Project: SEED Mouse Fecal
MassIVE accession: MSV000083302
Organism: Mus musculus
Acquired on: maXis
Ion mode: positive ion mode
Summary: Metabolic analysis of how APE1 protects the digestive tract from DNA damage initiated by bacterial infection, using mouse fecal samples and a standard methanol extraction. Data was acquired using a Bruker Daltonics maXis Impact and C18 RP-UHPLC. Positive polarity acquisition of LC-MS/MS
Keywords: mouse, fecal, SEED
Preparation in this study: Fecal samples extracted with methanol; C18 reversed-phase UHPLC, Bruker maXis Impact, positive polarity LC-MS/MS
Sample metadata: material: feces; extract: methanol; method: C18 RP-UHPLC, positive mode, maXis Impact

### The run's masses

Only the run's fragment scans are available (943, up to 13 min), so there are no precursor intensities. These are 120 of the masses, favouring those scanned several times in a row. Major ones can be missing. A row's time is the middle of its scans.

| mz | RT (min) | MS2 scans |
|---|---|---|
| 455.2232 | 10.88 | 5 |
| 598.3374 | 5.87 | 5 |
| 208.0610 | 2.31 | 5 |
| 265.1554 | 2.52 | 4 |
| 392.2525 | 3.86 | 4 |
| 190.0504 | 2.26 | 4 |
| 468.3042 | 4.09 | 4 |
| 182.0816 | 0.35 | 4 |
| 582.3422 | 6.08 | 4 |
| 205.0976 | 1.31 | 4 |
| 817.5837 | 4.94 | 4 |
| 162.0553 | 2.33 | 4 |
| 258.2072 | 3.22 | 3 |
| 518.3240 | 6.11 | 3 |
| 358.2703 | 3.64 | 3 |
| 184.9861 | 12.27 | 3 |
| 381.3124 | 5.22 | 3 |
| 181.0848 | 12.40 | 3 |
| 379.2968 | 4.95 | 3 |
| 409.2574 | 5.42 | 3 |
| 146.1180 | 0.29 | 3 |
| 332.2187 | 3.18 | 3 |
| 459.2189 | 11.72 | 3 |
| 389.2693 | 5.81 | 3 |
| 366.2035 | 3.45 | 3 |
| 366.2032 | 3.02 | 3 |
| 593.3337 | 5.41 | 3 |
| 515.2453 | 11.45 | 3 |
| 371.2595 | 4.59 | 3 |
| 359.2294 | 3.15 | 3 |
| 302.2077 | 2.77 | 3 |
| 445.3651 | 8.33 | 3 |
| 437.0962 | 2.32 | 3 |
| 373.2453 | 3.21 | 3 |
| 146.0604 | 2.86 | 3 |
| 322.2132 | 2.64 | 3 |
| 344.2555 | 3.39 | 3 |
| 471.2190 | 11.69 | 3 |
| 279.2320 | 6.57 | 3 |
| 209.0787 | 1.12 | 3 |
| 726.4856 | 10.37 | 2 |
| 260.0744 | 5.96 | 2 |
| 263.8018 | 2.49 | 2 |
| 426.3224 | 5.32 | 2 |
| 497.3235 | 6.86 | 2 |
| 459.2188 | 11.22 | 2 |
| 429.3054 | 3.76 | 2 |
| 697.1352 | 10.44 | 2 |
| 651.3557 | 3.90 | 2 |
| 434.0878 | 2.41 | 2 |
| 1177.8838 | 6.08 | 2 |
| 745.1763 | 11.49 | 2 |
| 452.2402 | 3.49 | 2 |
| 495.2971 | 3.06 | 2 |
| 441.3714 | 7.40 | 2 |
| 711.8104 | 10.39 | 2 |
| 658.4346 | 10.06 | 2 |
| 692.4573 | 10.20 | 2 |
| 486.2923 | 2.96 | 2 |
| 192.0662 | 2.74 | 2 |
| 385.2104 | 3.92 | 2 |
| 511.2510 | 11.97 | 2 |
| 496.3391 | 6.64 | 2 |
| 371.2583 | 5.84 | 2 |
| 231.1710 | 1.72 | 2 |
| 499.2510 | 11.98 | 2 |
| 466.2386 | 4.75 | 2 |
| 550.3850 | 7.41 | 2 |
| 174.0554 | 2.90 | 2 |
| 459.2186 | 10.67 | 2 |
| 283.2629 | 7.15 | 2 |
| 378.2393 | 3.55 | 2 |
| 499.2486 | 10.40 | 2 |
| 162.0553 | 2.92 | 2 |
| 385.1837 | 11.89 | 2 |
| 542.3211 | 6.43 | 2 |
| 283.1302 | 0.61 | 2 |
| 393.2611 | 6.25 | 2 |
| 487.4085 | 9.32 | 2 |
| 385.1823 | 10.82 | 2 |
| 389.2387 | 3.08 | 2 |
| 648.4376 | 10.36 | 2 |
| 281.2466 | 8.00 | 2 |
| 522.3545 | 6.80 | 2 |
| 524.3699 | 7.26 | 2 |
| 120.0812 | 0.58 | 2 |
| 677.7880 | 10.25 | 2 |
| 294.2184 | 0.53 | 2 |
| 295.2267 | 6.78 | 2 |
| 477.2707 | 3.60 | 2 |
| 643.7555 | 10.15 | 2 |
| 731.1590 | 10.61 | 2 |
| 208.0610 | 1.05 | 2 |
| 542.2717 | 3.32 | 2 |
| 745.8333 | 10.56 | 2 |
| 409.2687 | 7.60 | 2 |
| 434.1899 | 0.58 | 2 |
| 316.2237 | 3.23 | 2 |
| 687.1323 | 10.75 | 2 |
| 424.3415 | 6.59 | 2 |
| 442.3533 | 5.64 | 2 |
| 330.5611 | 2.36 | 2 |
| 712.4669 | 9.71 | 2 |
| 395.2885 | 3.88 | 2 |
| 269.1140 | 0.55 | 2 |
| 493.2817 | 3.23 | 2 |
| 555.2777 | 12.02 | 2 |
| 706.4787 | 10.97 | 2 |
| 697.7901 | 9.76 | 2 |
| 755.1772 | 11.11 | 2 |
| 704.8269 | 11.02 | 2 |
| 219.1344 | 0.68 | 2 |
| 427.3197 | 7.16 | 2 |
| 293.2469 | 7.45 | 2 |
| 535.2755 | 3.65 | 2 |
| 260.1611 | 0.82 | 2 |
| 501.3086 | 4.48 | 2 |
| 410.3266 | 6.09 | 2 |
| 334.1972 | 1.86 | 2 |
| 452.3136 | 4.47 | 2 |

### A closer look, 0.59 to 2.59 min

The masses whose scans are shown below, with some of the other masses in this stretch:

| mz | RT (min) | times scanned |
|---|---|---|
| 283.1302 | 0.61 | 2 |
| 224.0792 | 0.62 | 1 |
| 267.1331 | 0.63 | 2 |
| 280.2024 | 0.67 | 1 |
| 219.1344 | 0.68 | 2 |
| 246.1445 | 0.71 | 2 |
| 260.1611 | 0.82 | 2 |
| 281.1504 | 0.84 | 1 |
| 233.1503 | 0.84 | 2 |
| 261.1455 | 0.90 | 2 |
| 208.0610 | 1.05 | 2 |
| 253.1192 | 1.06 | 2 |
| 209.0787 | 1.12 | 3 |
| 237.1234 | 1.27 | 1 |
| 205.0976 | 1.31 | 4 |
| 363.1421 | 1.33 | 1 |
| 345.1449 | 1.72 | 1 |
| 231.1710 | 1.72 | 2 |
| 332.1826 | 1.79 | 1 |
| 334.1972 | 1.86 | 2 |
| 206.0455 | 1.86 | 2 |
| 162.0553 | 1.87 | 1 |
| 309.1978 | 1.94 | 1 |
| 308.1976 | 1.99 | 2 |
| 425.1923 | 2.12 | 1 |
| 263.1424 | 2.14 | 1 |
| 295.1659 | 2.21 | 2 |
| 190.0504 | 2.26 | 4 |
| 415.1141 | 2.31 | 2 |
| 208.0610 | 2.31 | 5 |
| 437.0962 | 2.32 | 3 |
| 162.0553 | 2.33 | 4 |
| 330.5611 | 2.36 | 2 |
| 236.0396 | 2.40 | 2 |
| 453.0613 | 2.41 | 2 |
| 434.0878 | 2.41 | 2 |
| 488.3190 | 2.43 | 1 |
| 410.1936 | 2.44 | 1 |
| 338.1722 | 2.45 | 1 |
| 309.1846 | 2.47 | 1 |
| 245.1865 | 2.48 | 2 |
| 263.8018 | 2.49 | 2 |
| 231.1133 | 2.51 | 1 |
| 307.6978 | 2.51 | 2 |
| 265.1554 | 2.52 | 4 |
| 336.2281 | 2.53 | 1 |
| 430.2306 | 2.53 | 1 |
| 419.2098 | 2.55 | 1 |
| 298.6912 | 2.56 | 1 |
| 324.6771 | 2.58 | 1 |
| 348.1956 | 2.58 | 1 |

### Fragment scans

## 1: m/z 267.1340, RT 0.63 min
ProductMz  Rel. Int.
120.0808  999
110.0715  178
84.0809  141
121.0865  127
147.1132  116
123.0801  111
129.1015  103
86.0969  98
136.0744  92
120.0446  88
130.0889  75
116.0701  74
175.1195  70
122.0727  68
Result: Best ion formula, uncertain: C13H19N2O4+. Class: Carboxylic acids and derivatives.
Fragment ions: 84.0809 = C5H10N+ (loss of C8H9NO4); 86.0969 = C5H12N+ (loss of C8H7NO4); 116.0701 = C5H10NO2+ (loss of C8H9NO2); 120.0446 = C7H6NO+ (loss of C6H13NO3); 120.0808 = C8H10N+ (loss of C5H9NO4); 123.0801 = C8H11O+ (loss of C5H8N2O3); 129.1015 = C6H13N2O+ (loss of C7H6O3); 147.1132 = C6H15N2O2+ (loss of C7H4O2)

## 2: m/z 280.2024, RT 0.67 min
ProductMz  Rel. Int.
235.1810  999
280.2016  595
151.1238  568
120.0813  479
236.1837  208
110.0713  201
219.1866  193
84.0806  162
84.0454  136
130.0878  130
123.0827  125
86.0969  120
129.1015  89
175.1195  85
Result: Best ion formula, uncertain: C15H26N3O2+.
Fragment ions: 84.0454 = C4H6NO+ (loss of C11H20N2O); 84.0806 = C5H10N+ (loss of C10H16N2O2); 86.0969 = C5H12N+ (loss of C10H14N2O2); 110.0713 = C5H8N3+ (loss of C10H18O2); 120.0813 = C8H10N+ (loss of C7H16N2O2); 129.1015 = C6H13N2O+ (loss of C9H13NO); 130.0878 = C6H12NO2+ (loss of C9H14N2); 151.1238 = C9H15N2+ (loss of C6H11NO2); 219.1866 = C14H23N2+ (loss of CH3NO2); 235.1810 = C14H23N2O+ (loss of CH3NO); 280.2016 = C15H26N3O2+ (precursor)

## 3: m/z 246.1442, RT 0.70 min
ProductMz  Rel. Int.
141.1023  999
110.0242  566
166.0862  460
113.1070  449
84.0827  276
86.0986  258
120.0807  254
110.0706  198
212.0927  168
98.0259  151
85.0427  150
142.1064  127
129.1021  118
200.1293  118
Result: Tentatively Asn-Leu, CC(C)CC(NC(=O)C(N)CC(N)=O)C(=O)O or a related isomer (C10H19N3O4, [M+H]+).
Fragment ions: 110.0242 = C5H4NO2+; 110.0706 = C5H8N3+ (loss of C5H12O4); 113.1070 = C6H13N2+ (loss of C4H7NO4); 120.0807 = C8H10N+; 129.1021 = C6H13N2O+ (loss of C4H7NO3); 141.1023 = C7H13N2O+ (loss of C3H7NO3); 166.0862 = C9H12NO2+

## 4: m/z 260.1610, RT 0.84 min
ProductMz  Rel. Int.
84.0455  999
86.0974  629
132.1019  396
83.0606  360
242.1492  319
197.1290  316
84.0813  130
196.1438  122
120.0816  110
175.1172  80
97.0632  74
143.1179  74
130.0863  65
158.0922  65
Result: Tentatively Gln-Leu, CC(C)CC(NC(=O)C(N)CCC(N)=O)C(=O)O or a related isomer (C11H21N3O4, [M+H]+). Class: Carboxylic acids and derivatives.
Fragment ions: 83.0606 = C4H7N2+ (loss of C7H15NO4); 84.0455 = C4H6NO+ (loss of C7H16N2O3); 84.0813 = C5H10N+ (loss of C6H12N2O4); 86.0974 = C5H12N+ (loss of C6H10N2O4); 120.0816 = C8H10N+; 130.0863 = C6H12NO2+ (loss of C5H10N2O2); 132.1019 = C6H14NO2+ (loss of C5H8N2O2); 143.1179 = C7H15N2O+ (loss of C4H7NO3); 158.0922 = C6H12N3O2+ (loss of C5H10O2); 196.1438 = C10H18N3O+ (loss of CH2O2 + H2O); 197.1290 = C10H17N2O2+ (loss of CH5NO2); 242.1492 = C11H20N3O3+ (loss of H2O)

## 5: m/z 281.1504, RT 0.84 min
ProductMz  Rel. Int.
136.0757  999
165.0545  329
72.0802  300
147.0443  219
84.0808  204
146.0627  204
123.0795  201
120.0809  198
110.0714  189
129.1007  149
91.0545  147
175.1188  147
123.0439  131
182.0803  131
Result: Likely formula C14H20N2O4 ([M+H]+, ion C14H21N2O4+). Class: Carboxylic acids and derivatives.
Fragment ions: 72.0802 = C4H10N+; 84.0808 = C5H10N+ (loss of C9H11NO4); 91.0545 = C7H7+ (loss of C7H14N2O4); 120.0809 = C8H10N+ (loss of C6H11NO4); 123.0439 = C7H7O2+ (loss of C7H14N2O2); 123.0795 = C8H11O+ (loss of C6H10N2O3); 136.0757 = C8H10NO+ (loss of C6H11NO3); 147.0443 = C9H7O2+ (loss of C5H14N2O2); 165.0545 = C9H9O3+ (loss of C5H12N2O); 182.0803 = C9H12NO3+ (loss of C5H9NO)

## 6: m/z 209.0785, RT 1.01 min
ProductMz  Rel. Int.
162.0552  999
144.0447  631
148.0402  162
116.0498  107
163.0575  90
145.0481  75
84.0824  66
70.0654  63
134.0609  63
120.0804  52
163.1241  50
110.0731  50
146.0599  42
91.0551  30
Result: Fragments with one fitting formula: 116.0498 C8H6N+, 70.0654 C4H8N+.

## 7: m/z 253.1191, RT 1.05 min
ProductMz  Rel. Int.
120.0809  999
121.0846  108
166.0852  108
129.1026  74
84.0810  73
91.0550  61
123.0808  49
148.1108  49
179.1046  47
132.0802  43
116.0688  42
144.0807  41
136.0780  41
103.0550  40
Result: Tentatively Ser-phe, NC(CO)C(=O)NC(Cc1ccccc1)C(=O)O or a related isomer (C12H16N2O4, [M+H]+). Class: Carboxylic acids and derivatives.
Fragment ions: 84.0810 = C5H10N+ (loss of C7H7NO4); 91.0550 = C7H7+ (loss of C5H10N2O4); 103.0550 = C8H7+ (loss of C4H10N2O4); 120.0809 = C8H10N+ (loss of C4H7NO4); 123.0808 = C8H11O+ (loss of C4H6N2O3); 129.1026 = C6H13N2O+ (loss of C6H4O3); 132.0802 = C9H10N+ (loss of C3H7NO4); 144.0807 = C10H10N+ (loss of C2H7NO4); 166.0852 = C9H12NO2+ (loss of C3H5NO2)
Possible structures for C12H16N2O4 [M+H]+ (probability): Ser-phe, NC(CO)C(=O)NC(Cc1ccccc1)C(=O)O, p=33%; H-Phe-Ser-OH, NC(Cc1ccccc1)C(=O)NC(CO)C(=O)O, p=3%; none of these, p=64%

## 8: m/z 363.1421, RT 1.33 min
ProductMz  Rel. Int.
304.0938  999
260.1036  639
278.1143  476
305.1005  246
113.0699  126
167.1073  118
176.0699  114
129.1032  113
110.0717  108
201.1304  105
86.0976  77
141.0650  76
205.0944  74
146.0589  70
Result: Fragments with one fitting formula: 86.0976 C5H12N+.

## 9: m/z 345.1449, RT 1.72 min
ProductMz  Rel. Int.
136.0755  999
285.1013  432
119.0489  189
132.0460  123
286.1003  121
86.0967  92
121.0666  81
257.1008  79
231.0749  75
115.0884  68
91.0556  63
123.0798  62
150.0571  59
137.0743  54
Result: Likely Tyr-Tyr, NC(Cc1ccc(O)cc1)C(=O)NC(Cc1ccc(O)cc1)C(=O)O or a close isomer (C18H20N2O5, [M+H]+). Class: Carboxylic acids and derivatives.
Fragment ions: 86.0967 = C5H12N+; 91.0556 = C7H7+; 115.0884 = C5H11N2O+; 119.0489 = C8H7O+; 121.0666 = C8H9O+; 123.0798 = C8H11O+; 132.0460 = C8H6NO+; 136.0755 = C8H10NO+; 231.0749 = C12H11N2O3+ (loss of C6H10O2)

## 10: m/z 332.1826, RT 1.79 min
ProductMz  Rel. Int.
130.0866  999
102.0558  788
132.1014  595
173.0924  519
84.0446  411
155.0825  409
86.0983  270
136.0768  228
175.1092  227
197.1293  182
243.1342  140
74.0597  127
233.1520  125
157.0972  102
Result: Likely formula C14H25N3O6 ([M+H]+, ion C14H26N3O6+).
Fragment ions: 74.0597 = C3H8NO+; 84.0446 = C4H6NO+; 102.0558 = C4H8NO2+; 130.0866 = C6H12NO2+; 132.1014 = C6H14NO2+; 136.0768 = C8H10NO+ (loss of C6H16N2O5); 155.0825 = C7H11N2O2+ (loss of C7H15NO4); 157.0972 = C7H13N2O2+ (loss of C7H13NO4); 173.0924 = C7H13N2O3+ (loss of C7H13NO3); 175.1092 = C7H15N2O3+ (loss of C7H11NO3); 197.1293 = C10H17N2O2+ (loss of C4H9NO4); 233.1520 = C10H21N2O4+ (loss of C4H5NO2); 243.1342 = C11H19N2O4+ (loss of C3H7NO2)

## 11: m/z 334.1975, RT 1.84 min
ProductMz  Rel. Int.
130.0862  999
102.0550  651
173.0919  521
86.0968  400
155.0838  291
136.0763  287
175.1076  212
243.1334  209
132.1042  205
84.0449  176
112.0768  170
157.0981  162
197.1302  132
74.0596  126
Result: Ranked ion formulas (unconfirmed): C14H28N3O6+ 0.14. Losses from the precursor: C3H9NO2 to 243.1334. Fragments with one fitting formula: 102.0550 C4H8NO2+, 86.0968 C5H12N+, 84.0449 C4H6NO+, 74.0596 C3H8NO+. Often a marker: 86.0968 (leucine or isoleucine immonium), 84.0449 (glutamate or glutamine fragment); isomers are possible.

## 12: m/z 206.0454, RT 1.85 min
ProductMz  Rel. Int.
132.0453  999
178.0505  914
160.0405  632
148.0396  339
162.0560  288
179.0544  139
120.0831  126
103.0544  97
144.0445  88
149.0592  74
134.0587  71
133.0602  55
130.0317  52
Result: [M+H]+ of C10H7NO4, probably xanthurenic acid, O=C(O)c1cc(O)c2cccc(O)c2n1. Class: Quinolines and derivatives.
Fragment ions: 103.0544 = C8H7+ (loss of C2HNO4); 132.0453 = C8H6NO+ (loss of C2H2O3); 144.0445 = C9H6NO+ (loss of CH2O3); 148.0396 = C8H6NO2+ (loss of C2H2O2); 160.0405 = C9H6NO2+ (loss of CH2O2); 162.0560 = C9H8NO2+ (loss of CO2); 178.0505 = C9H8NO3+ (loss of CO)
Possible structures for C10H7NO4 [M+H]+ (probability): xanthurenic acid, O=C(O)c1cc(O)c2cccc(O)c2n1, p=72%; none of these, p=28%

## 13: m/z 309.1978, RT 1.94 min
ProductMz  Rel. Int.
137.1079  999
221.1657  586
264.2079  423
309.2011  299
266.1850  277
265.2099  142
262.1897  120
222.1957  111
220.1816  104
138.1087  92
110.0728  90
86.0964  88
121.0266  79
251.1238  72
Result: Fragments with one fitting formula: 137.1079 C8H13N2+, 86.0964 C5H12N+.

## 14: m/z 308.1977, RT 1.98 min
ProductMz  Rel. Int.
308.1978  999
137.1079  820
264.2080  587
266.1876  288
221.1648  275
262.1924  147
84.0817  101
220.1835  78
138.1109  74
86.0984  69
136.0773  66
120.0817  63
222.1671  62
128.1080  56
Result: Likely formula C16H25N3O3 ([M+H]+, ion C16H26N3O3+). A better scan would help confirm this.
Fragment ions: 84.0817 = C5H10N+; 120.0817 = C8H10N+ (loss of C8H16N2O3); 128.1080 = C7H14NO+ (loss of C9H12N2O2); 136.0773 = C8H10NO+ (loss of C8H16N2O2); 137.1079 = C8H13N2+ (loss of C8H13NO3); 221.1648 = C13H21N2O+ (loss of C3H5NO2); 262.1924 = C15H24N3O+ (loss of CH2O2); 264.2080 = C15H26N3O+ (loss of CO2); 266.1876 = C14H24N3O2+ (loss of C2H2O); 308.1978 = C16H26N3O3+ (precursor)

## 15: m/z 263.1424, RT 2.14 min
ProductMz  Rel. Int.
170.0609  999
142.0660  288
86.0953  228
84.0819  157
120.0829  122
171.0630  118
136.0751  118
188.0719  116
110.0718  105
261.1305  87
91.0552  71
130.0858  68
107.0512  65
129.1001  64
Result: Fragments with one fitting formula: 142.0660 C10H8N+, 91.0552 C7H7+, 86.0953 C5H12N+, 84.0819 C5H10N+. Often a marker: 86.0953 (leucine or isoleucine immonium), 84.0819 (lysine or pipecolate immonium); isomers are possible.

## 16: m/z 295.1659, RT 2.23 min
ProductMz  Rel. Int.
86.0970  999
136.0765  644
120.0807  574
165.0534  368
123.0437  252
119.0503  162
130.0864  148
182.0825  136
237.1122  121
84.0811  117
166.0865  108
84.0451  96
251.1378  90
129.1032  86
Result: Tentatively H-Leu-Tyr-OH, CC(C)CC(N)C(=O)NC(Cc1ccc(O)cc1)C(=O)O or a related isomer (C15H22N2O4, [M+H]+).
Fragment ions: 84.0451 = C4H6NO+; 84.0811 = C5H10N+; 86.0970 = C5H12N+; 119.0503 = C8H7O+ (loss of C7H16N2O3); 120.0807 = C8H10N+ (loss of C7H13NO4); 123.0437 = C7H7O2+ (loss of C8H16N2O2); 129.1032 = C6H13N2O+ (loss of C9H10O3); 130.0864 = C6H12NO2+ (loss of C9H11NO2); 136.0765 = C8H10NO+ (loss of C7H13NO3); 166.0865 = C9H12NO2+ (loss of C6H11NO2); 182.0825 = C9H12NO3+ (loss of C6H11NO); 237.1122 = C13H17O4+ (loss of C2H6N2); 251.1378 = C13H19N2O3+ (loss of C2H4O)

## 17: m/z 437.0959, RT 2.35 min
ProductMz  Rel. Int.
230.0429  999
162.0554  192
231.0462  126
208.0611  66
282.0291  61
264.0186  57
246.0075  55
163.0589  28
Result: Best ion formula, uncertain: C20H18N2NaO8+.
Fragment ions: 162.0554 = C9H8NO2+; 208.0611 = C10H10NO4+; 230.0429 = C10H9NNaO4+

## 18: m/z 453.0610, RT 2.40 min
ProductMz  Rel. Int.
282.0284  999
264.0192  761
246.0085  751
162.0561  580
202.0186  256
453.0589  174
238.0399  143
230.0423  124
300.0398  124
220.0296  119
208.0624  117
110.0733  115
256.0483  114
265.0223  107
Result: Ranked ion formulas (unconfirmed): C18H17N2O10S+ 0.27.

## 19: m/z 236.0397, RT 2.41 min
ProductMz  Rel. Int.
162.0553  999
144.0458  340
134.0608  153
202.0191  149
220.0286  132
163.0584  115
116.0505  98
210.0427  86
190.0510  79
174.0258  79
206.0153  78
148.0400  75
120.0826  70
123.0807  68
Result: Ranked ion formulas (unconfirmed): C11H10NO3S+ 0.12. Fragments with one fitting formula: 116.0505 C8H6N+.

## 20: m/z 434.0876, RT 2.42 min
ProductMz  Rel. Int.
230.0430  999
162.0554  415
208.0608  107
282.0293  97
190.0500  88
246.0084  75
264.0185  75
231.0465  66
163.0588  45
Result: Ranked ion formulas (unconfirmed): C15H20N3O10S+ 0.25.

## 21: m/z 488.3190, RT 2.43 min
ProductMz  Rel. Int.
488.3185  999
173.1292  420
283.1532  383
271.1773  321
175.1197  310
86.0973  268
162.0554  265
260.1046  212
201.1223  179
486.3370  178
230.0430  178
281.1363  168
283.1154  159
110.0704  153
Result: Fragments with one fitting formula: 86.0973 C5H12N+. Often a marker: 86.0973 (leucine or isoleucine immonium); isomers are possible.

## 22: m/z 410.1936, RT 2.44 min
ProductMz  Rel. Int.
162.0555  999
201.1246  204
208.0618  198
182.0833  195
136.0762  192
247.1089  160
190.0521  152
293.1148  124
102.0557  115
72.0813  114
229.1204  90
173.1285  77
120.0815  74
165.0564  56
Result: Tentatively Glu-Val-Tyr, CC(C)C(NC(=O)C(N)CCC(=O)O)C(=O)NC(Cc1ccc(O)cc1)C(=O)O or a related isomer (C19H27N3O7, [M+H]+). A better scan would help confirm this.
Fragment ions: 72.0813 = C4H10N+; 102.0557 = C4H8NO2+; 120.0815 = C8H10N+; 136.0762 = C8H10NO+; 162.0555 = C9H8NO2+; 165.0564 = C9H9O3+; 173.1285 = C8H17N2O2+; 182.0833 = C9H12NO3+; 190.0521 = C10H8NO3+; 201.1246 = C9H17N2O3+; 208.0618 = C10H10NO4+; 229.1204 = C10H17N2O4+ (loss of C9H11NO3); 247.1089 = C13H15N2O3+ (loss of C6H13NO4); 293.1148 = C14H17N2O5+ (loss of C5H11NO2)
Possible structures for C19H27N3O7 [M+H]+ (probability): Glu-Val-Tyr, CC(C)C(NC(=O)C(N)CCC(=O)O)C(=O)NC(Cc1ccc(O)cc1)C(=O)O, p=7%; Val-Glu-Tyr, CC(C)C(N)C(=O)NC(CCC(=O)O)C(=O)NC(Cc1ccc(O)cc1)C(=O)O, p=5%; none of these, p=88%

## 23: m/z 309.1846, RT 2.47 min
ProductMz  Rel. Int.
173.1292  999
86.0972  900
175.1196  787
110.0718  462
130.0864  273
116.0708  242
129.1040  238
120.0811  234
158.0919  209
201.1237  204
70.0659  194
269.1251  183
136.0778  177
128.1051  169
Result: Fragments with one fitting formula: 129.1040 C6H13N2O+, 120.0811 C8H10N+, 116.0708 C5H10NO2+, 86.0972 C5H12N+, 70.0659 C4H8N+. Often a marker: 120.0811 (phenylalanine immonium), 86.0972 (leucine or isoleucine immonium), 70.0659 (proline immonium); isomers are possible.

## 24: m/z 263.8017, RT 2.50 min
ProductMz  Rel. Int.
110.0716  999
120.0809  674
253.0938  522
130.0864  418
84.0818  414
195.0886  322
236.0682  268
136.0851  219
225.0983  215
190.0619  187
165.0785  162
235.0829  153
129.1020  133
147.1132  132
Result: No annotation.

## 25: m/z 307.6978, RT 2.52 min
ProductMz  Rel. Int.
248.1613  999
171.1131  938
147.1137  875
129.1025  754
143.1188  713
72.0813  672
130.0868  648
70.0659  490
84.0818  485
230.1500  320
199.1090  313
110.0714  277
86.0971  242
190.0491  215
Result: Fragments with one fitting formula: 86.0971 C5H12N+, 84.0818 C5H10N+, 72.0813 C4H10N+, 70.0659 C4H8N+. Often a marker: 86.0971 (leucine or isoleucine immonium), 84.0818 (lysine or pipecolate immonium), 70.0659 (proline immonium); isomers are possible.

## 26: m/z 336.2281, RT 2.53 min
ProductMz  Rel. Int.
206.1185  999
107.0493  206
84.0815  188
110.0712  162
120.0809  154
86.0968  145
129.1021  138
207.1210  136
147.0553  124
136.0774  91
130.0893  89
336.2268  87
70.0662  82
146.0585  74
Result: Likely formula C18H29N3O3 ([M+H]+, ion C18H30N3O3+).
Fragment ions: 70.0662 = C4H8N+; 84.0815 = C5H10N+; 86.0968 = C5H12N+; 107.0493 = C7H7O+; 110.0712 = C5H8N3+; 120.0809 = C8H10N+; 129.1021 = C6H13N2O+; 136.0774 = C8H10NO+; 147.0553 = C8H7N2O+ (loss of C10H23NO2); 206.1185 = C12H16NO2+ (loss of C6H14N2O); 336.2268 = C18H30N3O3+ (precursor)
Possible structures for C18H29N3O3 [M+H]+ (probability): CC(=O)NCCCCNCCCNC(=O)CCc1ccc(O)cc1 (in silico), p=15%; CC(=O)NCCCNCCCCNC(=O)CCc1ccc(O)cc1 (in silico), p=3%; none of these, p=82%

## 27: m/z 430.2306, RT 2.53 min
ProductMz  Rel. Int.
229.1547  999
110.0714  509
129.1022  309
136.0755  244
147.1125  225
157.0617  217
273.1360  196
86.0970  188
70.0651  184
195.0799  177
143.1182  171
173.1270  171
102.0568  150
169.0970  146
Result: Likely formula C18H31N5O7 ([M+H]+, ion C18H32N5O7+).
Fragment ions: 70.0651 = C4H8N+; 86.0970 = C5H12N+; 110.0714 = C5H8N3+; 129.1022 = C6H13N2O+; 136.0755 = C8H10NO+; 143.1182 = C7H15N2O+; 147.1125 = C6H15N2O2+; 157.0617 = C6H9N2O3+; 169.0970 = C8H13N2O2+; 195.0799 = C14H11O+; 229.1547 = C11H21N2O3+

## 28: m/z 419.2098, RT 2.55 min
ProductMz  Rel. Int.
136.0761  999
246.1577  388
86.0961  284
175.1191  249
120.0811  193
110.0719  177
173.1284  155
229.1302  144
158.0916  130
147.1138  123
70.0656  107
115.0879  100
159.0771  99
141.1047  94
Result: Fragments with one fitting formula: 120.0811 C8H10N+, 115.0879 C5H11N2O+, 86.0961 C5H12N+, 70.0656 C4H8N+. Often a marker: 120.0811 (phenylalanine immonium), 86.0961 (leucine or isoleucine immonium); isomers are possible.

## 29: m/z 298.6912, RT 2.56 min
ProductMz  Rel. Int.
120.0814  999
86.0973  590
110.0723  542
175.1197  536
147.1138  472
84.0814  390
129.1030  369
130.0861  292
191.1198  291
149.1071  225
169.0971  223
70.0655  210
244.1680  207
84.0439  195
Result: Fragments with one fitting formula: 86.0973 C5H12N+, 84.0814 C5H10N+, 70.0655 C4H8N+. Often a marker: 86.0973 (leucine or isoleucine immonium), 84.0814 (lysine or pipecolate immonium), 70.0655 (proline immonium); isomers are possible.

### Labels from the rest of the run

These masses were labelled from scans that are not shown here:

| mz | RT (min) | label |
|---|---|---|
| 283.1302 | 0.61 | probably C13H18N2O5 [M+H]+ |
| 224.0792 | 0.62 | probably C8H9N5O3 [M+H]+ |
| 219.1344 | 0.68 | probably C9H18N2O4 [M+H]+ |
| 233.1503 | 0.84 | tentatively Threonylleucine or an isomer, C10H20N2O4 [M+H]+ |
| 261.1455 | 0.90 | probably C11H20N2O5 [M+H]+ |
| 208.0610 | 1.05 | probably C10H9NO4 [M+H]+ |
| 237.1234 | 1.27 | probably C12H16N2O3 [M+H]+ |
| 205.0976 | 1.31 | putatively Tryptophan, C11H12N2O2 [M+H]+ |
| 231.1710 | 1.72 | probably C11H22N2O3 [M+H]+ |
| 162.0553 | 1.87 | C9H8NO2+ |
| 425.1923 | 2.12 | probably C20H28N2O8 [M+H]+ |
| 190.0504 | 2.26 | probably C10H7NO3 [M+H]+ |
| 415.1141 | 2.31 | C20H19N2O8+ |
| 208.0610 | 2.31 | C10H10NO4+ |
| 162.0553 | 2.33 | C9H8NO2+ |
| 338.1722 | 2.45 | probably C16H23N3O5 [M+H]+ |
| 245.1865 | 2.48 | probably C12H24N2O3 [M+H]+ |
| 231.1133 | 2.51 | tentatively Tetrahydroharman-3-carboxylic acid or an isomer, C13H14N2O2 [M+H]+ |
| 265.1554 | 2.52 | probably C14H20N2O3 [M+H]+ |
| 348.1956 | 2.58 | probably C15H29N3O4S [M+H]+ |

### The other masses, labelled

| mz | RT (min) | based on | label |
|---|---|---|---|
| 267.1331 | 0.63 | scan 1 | tentatively C13H19N2O4+ |
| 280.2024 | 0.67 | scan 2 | tentatively C15H26N3O2+ |
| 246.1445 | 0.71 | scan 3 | tentatively Asn-Leu or an isomer, C10H19N3O4 [M+H]+ |
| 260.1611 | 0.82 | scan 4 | tentatively Gln-Leu or an isomer, C11H21N3O4 [M+H]+ |
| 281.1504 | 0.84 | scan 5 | probably C14H20N2O4 [M+H]+ |
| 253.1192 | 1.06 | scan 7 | tentatively Ser-phe or an isomer, C12H16N2O4 [M+H]+ |
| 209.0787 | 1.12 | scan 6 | not assigned |
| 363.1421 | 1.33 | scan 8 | not assigned |
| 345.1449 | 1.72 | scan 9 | likely Tyr-Tyr or an isomer, C18H20N2O5 [M+H]+ |
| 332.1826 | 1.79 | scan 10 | probably C14H25N3O6 [M+H]+ |
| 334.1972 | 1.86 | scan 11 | not assigned |
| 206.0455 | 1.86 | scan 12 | likely xanthurenic acid, C10H7NO4 [M+H]+ |
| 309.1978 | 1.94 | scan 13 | not assigned |
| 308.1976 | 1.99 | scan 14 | probably C16H25N3O3 [M+H]+ |
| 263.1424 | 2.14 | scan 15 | not assigned |
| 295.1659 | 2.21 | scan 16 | tentatively H-Leu-Tyr-OH or an isomer, C15H22N2O4 [M+H]+ |
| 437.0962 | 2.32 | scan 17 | tentatively C20H18N2NaO8+ |
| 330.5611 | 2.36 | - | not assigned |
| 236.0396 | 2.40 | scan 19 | not assigned |
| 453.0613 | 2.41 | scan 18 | not assigned |
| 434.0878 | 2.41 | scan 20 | not assigned |
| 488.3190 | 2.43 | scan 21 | not assigned |
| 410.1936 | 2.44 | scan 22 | tentatively Glu-Val-Tyr or an isomer, C19H27N3O7 [M+H]+ |
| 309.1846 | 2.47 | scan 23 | not assigned |
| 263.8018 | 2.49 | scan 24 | not assigned |
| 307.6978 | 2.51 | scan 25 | not assigned |
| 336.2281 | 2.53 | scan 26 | probably C18H29N3O3 [M+H]+ |
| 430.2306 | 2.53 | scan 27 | probably C18H31N5O7 [M+H]+ |
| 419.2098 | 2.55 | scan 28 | not assigned |
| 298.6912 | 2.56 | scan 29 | not assigned |
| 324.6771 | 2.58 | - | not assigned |